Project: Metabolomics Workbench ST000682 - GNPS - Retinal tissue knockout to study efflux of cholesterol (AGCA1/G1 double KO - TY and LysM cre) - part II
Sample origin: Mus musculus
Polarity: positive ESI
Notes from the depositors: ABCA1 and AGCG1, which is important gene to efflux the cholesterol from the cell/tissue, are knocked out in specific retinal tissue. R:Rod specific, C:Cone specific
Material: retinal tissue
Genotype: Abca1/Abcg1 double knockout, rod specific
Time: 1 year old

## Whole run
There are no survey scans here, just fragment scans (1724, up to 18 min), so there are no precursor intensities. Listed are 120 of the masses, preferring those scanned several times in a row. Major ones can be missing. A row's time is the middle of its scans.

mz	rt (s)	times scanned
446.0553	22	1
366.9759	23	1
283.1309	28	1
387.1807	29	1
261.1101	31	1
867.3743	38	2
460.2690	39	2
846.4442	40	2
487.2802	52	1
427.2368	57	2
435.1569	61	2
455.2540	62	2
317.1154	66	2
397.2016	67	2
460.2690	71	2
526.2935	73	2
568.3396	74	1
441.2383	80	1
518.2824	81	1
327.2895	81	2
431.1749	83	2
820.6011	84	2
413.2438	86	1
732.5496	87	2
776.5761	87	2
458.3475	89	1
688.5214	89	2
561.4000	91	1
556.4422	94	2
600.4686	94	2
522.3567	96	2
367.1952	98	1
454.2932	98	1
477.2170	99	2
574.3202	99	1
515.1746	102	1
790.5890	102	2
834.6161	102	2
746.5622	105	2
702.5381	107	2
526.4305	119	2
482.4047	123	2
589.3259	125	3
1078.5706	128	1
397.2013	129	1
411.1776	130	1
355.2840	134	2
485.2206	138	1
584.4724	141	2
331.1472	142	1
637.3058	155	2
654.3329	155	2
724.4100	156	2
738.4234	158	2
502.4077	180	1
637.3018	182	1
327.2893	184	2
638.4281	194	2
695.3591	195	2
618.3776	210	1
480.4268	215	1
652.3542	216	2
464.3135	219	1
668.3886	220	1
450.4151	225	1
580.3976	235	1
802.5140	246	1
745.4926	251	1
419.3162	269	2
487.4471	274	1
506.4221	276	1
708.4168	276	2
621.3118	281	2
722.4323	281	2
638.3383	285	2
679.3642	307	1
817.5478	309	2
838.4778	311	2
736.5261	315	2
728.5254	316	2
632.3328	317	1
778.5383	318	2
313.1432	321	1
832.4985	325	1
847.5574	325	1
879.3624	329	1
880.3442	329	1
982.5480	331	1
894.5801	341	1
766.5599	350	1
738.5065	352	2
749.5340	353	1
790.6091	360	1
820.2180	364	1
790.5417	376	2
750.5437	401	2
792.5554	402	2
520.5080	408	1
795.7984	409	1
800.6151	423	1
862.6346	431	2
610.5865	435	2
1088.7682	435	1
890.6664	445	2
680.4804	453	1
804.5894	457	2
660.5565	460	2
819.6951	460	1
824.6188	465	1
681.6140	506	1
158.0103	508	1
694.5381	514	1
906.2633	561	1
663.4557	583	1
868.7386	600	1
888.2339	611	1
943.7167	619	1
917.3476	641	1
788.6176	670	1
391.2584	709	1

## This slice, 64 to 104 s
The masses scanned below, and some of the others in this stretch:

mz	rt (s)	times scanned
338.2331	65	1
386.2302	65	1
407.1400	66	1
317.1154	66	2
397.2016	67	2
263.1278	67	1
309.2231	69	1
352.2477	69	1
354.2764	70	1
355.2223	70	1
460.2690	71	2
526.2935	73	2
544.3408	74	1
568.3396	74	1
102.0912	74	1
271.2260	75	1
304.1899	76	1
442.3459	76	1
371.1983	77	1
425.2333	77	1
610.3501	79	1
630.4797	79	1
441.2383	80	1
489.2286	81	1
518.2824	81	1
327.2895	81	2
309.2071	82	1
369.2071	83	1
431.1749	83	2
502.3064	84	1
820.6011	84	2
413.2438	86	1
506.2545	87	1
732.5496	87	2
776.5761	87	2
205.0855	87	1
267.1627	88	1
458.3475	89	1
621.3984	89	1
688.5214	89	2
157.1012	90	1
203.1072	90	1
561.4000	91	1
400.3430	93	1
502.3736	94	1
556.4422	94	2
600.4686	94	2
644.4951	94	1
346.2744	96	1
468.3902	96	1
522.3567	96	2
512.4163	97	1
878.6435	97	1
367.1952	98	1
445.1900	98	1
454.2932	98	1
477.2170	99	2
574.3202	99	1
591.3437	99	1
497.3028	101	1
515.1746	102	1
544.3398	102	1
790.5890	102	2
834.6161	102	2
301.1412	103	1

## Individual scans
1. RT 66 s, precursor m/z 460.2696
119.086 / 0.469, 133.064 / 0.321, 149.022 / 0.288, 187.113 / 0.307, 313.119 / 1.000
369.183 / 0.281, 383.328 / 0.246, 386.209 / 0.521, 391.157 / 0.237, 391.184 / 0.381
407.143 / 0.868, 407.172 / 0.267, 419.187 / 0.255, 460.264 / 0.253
Tentative composition C26H38NO6+. This scan alone may not settle the call. Some main peaks are unassigned, so the spectrum may be mixed.

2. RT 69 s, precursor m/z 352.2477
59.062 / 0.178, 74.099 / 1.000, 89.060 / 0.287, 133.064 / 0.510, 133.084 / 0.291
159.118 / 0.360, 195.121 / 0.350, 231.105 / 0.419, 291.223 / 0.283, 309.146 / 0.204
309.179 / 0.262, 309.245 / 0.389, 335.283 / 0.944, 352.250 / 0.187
Small ions: 159.118 C12H15+, 89.060 C4H9O2+. Commonly read as 89.060 (polyethylene glycol unit), though other structures fit.

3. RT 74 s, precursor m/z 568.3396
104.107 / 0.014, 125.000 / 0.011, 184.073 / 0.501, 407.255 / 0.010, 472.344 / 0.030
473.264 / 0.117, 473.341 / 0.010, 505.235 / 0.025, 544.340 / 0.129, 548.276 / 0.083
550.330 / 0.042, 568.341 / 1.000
Fragments are those of a lysophosphatidylcholine. Mass fits LPC 22:6, C30H50NO7P, as [M+H]+.
Fragment ions:
m/z 568.341 C30H51NO7P+ precursor
m/z 550.330 C30H49NO6P+
m/z 473.264 C24H42O7P+
m/z 472.344 C29H46NO4+
m/z 184.073 C5H15NO4P+

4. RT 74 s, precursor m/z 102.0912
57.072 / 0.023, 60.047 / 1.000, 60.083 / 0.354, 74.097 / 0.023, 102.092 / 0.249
Tentative composition C5H12NO+. Some main peaks are unassigned, so the spectrum may be mixed.

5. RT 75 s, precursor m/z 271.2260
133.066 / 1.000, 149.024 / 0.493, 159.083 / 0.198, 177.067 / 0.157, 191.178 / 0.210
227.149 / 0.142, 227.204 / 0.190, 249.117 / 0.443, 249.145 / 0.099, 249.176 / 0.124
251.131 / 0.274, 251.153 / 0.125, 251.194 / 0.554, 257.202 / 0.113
Unassigned.

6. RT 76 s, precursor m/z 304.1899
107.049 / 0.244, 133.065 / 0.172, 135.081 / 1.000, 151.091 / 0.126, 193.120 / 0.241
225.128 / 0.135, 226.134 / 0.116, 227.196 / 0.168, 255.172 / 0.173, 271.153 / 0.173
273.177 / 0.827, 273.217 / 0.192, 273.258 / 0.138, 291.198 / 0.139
Tentative composition C18H26NO3+.

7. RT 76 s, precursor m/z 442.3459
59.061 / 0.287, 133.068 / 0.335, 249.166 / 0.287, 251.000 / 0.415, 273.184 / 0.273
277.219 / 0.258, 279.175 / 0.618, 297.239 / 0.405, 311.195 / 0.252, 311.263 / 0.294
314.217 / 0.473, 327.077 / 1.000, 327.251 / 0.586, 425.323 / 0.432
Small ions: 59.061 C2H7N2+.

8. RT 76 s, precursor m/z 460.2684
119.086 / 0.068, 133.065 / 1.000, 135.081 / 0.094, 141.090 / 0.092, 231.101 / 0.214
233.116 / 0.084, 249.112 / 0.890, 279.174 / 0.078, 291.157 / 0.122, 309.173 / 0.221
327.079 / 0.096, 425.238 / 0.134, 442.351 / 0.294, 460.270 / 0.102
Composition C26H38NO6+; not identified further. Estimated probability 0.91.
Fragment ions:
m/z 460.270 C26H38NO6+ precursor
m/z 309.173 C20H23NO2+•
m/z 291.157 C17H23O4+
m/z 279.174 C20H23O+
m/z 249.112 C14H17O4+
m/z 231.101 C14H15O3+
m/z 135.081 C9H11O+
m/z 133.065 C9H9O+
m/z 119.086 C9H11+

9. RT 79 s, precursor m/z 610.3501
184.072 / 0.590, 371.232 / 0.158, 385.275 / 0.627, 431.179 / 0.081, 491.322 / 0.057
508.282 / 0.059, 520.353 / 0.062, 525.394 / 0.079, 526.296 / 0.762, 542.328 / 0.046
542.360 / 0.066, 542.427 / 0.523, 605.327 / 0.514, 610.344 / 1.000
[M+H]+ of PC 24:6, C32H52NO8P (rule-based lipid annotation).
Fragment ions:
m/z 610.344 C32H53NO8P+ precursor
m/z 542.328 C28H49NO7P+
m/z 526.296 C27H45NO7P+
m/z 520.353 C30H51NO4P+
m/z 508.282 C27H43NO6P+
m/z 385.275 C25H37O3+
m/z 371.232 C20H36O4P+
m/z 184.072 C5H15NO4P+

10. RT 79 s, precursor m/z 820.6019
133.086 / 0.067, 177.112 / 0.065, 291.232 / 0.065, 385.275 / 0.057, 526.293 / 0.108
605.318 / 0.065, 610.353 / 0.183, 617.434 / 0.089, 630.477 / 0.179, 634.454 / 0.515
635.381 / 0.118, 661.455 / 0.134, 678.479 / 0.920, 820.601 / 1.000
Tentative composition C40H86NO15+. The call may need more than this one scan.

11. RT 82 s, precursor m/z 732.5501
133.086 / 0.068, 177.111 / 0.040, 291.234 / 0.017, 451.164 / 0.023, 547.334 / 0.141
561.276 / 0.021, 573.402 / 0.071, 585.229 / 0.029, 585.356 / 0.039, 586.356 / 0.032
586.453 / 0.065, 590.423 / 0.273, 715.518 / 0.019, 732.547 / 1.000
Tentative composition C36H78NO13+. This scan alone may not settle the call.

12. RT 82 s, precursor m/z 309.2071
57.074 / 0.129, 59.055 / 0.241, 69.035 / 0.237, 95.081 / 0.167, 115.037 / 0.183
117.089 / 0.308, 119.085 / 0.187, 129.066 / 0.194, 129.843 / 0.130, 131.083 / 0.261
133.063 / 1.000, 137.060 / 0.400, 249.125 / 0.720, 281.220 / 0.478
Small ions: 119.085 C9H11+.

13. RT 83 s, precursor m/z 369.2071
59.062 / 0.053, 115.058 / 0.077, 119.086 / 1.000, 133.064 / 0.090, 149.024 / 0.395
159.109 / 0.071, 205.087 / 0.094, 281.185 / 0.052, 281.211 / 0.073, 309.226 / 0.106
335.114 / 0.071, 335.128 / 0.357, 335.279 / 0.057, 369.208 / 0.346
Tentative composition C23H29O4+. Estimated probability 0.81.
Fragment ions:
m/z 369.208 C23H29O4+ precursor
m/z 205.087 C12H13O3+
m/z 149.024 C8H5O3+
m/z 133.064 C9H9O+
m/z 119.086 C9H11+

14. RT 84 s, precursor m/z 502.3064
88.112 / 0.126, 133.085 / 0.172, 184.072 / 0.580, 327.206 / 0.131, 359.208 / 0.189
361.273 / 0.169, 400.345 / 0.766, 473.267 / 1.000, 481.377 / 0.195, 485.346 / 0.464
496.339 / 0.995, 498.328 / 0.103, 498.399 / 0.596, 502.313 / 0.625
Small ions: 88.112 C5H14N+.

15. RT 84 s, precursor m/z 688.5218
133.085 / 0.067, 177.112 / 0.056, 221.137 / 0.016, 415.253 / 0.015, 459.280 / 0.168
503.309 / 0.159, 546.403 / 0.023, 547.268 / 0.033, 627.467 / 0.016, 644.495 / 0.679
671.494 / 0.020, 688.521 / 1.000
Tentative composition C34H74NO12+. This scan alone may not settle the call.

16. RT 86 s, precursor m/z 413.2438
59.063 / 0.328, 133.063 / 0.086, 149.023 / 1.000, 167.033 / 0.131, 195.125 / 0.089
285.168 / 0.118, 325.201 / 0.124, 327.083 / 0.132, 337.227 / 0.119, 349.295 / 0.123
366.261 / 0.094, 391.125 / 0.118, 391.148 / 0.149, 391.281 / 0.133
Tentative composition C24H33N2O4+. Estimated probability 0.68.
Fragment ions:
m/z 337.227 C22H29N2O+
m/z 167.033 C8H7O4+
m/z 149.023 C8H5O3+

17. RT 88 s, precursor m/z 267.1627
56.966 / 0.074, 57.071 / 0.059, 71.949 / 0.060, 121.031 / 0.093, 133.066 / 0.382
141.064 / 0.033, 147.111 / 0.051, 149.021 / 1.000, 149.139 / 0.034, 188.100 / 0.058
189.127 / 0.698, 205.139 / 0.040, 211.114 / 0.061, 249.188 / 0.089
Tentative composition C12H27O4S+. Some main peaks are unassigned, so the spectrum may be mixed.

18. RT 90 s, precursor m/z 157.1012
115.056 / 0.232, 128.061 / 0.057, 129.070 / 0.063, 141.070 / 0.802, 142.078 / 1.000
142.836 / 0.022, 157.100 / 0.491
Composition C12H13+; not identified further. Estimated probability 1.00.
Fragment ions:
m/z 157.100 C12H13+ precursor
m/z 142.078 C11H10+•
m/z 141.070 C11H9+
m/z 129.070 C10H9+

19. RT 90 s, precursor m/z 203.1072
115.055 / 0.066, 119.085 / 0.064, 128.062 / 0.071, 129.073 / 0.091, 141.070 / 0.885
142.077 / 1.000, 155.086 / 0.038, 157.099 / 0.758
Composition C13H15O2+; not identified further. Estimated probability 0.99.
Fragment ions:
m/z 142.077 C11H10+•
m/z 141.070 C11H9+
m/z 119.085 C9H11+
m/z 115.055 C9H7+

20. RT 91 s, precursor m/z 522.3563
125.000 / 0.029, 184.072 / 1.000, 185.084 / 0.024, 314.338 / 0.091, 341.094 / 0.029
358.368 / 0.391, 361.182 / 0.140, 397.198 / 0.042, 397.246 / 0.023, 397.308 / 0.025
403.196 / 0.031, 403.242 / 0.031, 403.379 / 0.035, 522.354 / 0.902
Composition C26H53NO7P+; not identified further. Estimated probability 0.99. Class: Glycerophospholipids.
Fragment ions:
m/z 522.354 C26H53NO7P+ precursor
m/z 358.368 C22H48NO2+
m/z 184.072 C5H15NO4P+

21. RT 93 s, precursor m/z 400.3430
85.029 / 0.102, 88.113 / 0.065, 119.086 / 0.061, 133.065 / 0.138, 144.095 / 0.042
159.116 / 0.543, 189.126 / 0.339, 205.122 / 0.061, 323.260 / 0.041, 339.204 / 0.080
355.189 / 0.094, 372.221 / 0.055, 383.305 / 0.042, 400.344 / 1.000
Composition C23H46NO4+; not identified further. Estimated probability 0.98. Class: Fatty Acyls.
Fragment ions:
m/z 400.344 C23H46NO4+ precursor
m/z 323.260 C20H35O3+
m/z 205.122 C13H17O2+
m/z 189.126 C13H17O+
m/z 159.116 C12H15+
m/z 133.065 C9H9O+
m/z 119.086 C9H11+
m/z 88.113 C5H14N+
m/z 85.029 C4H5O2+

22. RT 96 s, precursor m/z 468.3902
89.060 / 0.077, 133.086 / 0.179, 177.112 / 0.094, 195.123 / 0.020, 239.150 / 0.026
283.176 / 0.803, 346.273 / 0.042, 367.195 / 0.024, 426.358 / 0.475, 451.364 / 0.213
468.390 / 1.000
C24H54NO7+; most likely C24H50O7 as [M+NH4]+. No structure assigned. Estimated probability 0.95. Class: Organooxygen compounds.
Chance of each structure for C24H50O7 [M+NH4]+:
Hexaethylene glycol monododecyl ether, CCCCCCCCCCCCOCCOCCOCCOCCOCCOCCO, p=0.45
CCCCCCCCCCC(C)OCCOCCOCCOCCOCCOCCO (in silico), p=0.04
CCCCCCCC(CCCC)OCCOCCOCCOCCOCCOCCO, p=0.03
something else, p=0.48
Fragment ions:
m/z 468.390 C24H54NO7+ precursor
m/z 451.364 C24H51O7+
m/z 283.176 C12H27O7+

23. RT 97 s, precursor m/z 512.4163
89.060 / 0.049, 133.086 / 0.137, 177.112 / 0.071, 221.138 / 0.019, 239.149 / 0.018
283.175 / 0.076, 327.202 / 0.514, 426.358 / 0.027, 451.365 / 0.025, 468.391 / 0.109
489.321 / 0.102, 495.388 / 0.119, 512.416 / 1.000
C26H58NO8+; most likely C26H54O8 as [M+NH4]+. No structure assigned. Estimated probability 0.95. Class: Organooxygen compounds.
Chance of each structure for C26H54O8 [M+NH4]+:
Dodecylheptaglycol, CCCCCCCCCCCCOCCOCCOCCOCCOCCOCCOCCO, p=0.18
CCCCCCCCCCC(C)OCCOCCOCCOCCOCCOCCOCCO (in silico), p=0.07
CCCCCCCC(CCCC)OCCOCCOCCOCCOCCOCCOCCO, p=0.06
something else, p=0.69
Fragment ions:
m/z 512.416 C26H58NO8+ precursor
m/z 495.388 C26H55O8+
m/z 451.365 C24H51O7+
m/z 426.358 C25H48NO4+
m/z 327.202 C14H31O8+
m/z 283.175 C12H27O7+
m/z 177.112 C8H17O4+
m/z 133.086 C6H13O3+
m/z 89.060 C4H9O2+

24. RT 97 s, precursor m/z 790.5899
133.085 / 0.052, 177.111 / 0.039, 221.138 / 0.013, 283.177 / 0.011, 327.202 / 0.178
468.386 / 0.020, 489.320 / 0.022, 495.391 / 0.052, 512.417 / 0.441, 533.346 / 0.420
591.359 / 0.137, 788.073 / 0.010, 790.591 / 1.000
Tentative composition C39H84NO14+. The call may need more than this one scan.

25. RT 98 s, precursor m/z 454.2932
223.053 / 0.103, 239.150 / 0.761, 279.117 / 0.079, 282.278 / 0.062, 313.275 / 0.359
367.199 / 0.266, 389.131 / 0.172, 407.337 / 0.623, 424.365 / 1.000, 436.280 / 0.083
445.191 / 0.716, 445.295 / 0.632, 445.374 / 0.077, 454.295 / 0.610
Lipid: LPE 16:0 (C21H44NO7P, [M+H]+).
Fragment ions:
m/z 454.295 C21H45NO7P+ precursor
m/z 436.280 C21H43NO6P+
m/z 313.275 C19H37O3+
m/z 282.278 C18H36NO+

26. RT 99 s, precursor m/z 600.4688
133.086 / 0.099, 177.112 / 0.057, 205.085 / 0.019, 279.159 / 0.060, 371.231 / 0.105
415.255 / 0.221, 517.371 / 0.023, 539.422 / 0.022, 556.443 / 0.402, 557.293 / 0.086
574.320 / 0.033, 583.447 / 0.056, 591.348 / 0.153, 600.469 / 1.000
Composition C30H66NO10+; not identified further. This scan alone may not settle the call.

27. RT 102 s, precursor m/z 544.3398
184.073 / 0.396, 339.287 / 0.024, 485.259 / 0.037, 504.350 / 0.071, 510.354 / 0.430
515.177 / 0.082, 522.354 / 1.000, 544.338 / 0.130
Composition C26H52NNaO7P+; not identified further. Some main peaks are unassigned, so the spectrum may be mixed.

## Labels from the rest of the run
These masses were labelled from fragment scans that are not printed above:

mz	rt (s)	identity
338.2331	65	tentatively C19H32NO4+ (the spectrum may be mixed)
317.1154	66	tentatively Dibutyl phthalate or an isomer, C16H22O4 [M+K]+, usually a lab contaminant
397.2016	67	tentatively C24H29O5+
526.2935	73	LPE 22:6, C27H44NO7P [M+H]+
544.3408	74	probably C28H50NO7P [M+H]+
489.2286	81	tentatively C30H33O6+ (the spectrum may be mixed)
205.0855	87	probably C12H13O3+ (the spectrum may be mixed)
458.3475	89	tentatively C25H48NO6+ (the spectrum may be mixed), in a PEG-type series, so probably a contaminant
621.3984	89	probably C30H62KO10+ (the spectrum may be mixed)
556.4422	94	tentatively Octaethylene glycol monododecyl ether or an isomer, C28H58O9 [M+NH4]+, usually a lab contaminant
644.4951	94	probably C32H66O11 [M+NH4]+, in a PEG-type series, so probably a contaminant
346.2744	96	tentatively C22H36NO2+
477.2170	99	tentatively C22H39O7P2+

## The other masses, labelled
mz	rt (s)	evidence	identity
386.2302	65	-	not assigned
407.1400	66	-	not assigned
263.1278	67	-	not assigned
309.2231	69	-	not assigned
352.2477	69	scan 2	not assigned
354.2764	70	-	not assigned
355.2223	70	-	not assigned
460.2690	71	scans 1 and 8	tentatively C26H38NO6+ (the spectrum may be mixed)
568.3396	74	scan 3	LPC 22:6, C30H50NO7P [M+H]+
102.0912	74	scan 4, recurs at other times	tentatively C5H12NO+ (the spectrum may be mixed) (perhaps background, or a peak's tail)
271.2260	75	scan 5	not assigned
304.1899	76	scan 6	tentatively C18H26NO3+
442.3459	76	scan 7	not assigned
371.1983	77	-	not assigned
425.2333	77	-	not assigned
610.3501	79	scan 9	PC 24:6, C32H52NO8P [M+H]+
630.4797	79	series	likely an ethoxylated polymer, one of a series with steps of C2H4O
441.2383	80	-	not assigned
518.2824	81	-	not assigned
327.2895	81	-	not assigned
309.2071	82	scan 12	not assigned
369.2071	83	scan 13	tentatively C23H29O4+
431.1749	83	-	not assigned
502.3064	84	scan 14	not assigned
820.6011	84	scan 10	tentatively C40H86NO15+, in a PEG-type series, so probably a contaminant
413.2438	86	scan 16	tentatively C24H33N2O4+
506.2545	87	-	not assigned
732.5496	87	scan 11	tentatively C36H78NO13+, in a PEG-type series, so probably a contaminant
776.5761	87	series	likely an ethoxylated polymer, one of a series with steps of C2H4O
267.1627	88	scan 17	tentatively C12H27O4S+ (the spectrum may be mixed)
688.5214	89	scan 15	tentatively C34H74NO12+, in a PEG-type series, so probably a contaminant
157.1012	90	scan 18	C12H13+
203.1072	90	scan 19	C13H15O2+
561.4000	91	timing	probably [M+Na]+ of the molecule that gives 556.4422 (tentatively Octaethylene glycol monododecyl ether or an isomer), usually a lab contaminant
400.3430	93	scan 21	C23H46NO4+
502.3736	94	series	likely an ethoxylated polymer, one of a series with steps of C2H4O
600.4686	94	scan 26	probably C30H66NO10+, in a PEG-type series, so probably a contaminant
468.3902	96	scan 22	probably C24H50O7 [M+NH4]+, in a PEG-type series, so probably a contaminant
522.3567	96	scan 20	C26H53NO7P+
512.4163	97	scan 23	probably C26H54O8 [M+NH4]+, in a PEG-type series, so probably a contaminant
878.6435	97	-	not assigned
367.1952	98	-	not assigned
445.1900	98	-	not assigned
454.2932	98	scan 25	LPE 16:0, C21H44NO7P [M+H]+
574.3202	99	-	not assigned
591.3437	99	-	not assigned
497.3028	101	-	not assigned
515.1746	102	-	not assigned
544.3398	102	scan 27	probably C26H52NNaO7P+ (the spectrum may be mixed)
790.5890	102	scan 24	tentatively C39H84NO14+
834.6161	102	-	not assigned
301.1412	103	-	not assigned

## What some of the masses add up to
- At 94 s, 2 masses probably come from one molecule, tentatively Octaethylene glycol monododecyl ether or an isomer (C28H58O9), usually a lab contaminant: 556.4422 [M+NH4]+ and 561.4000 [M+Na]+.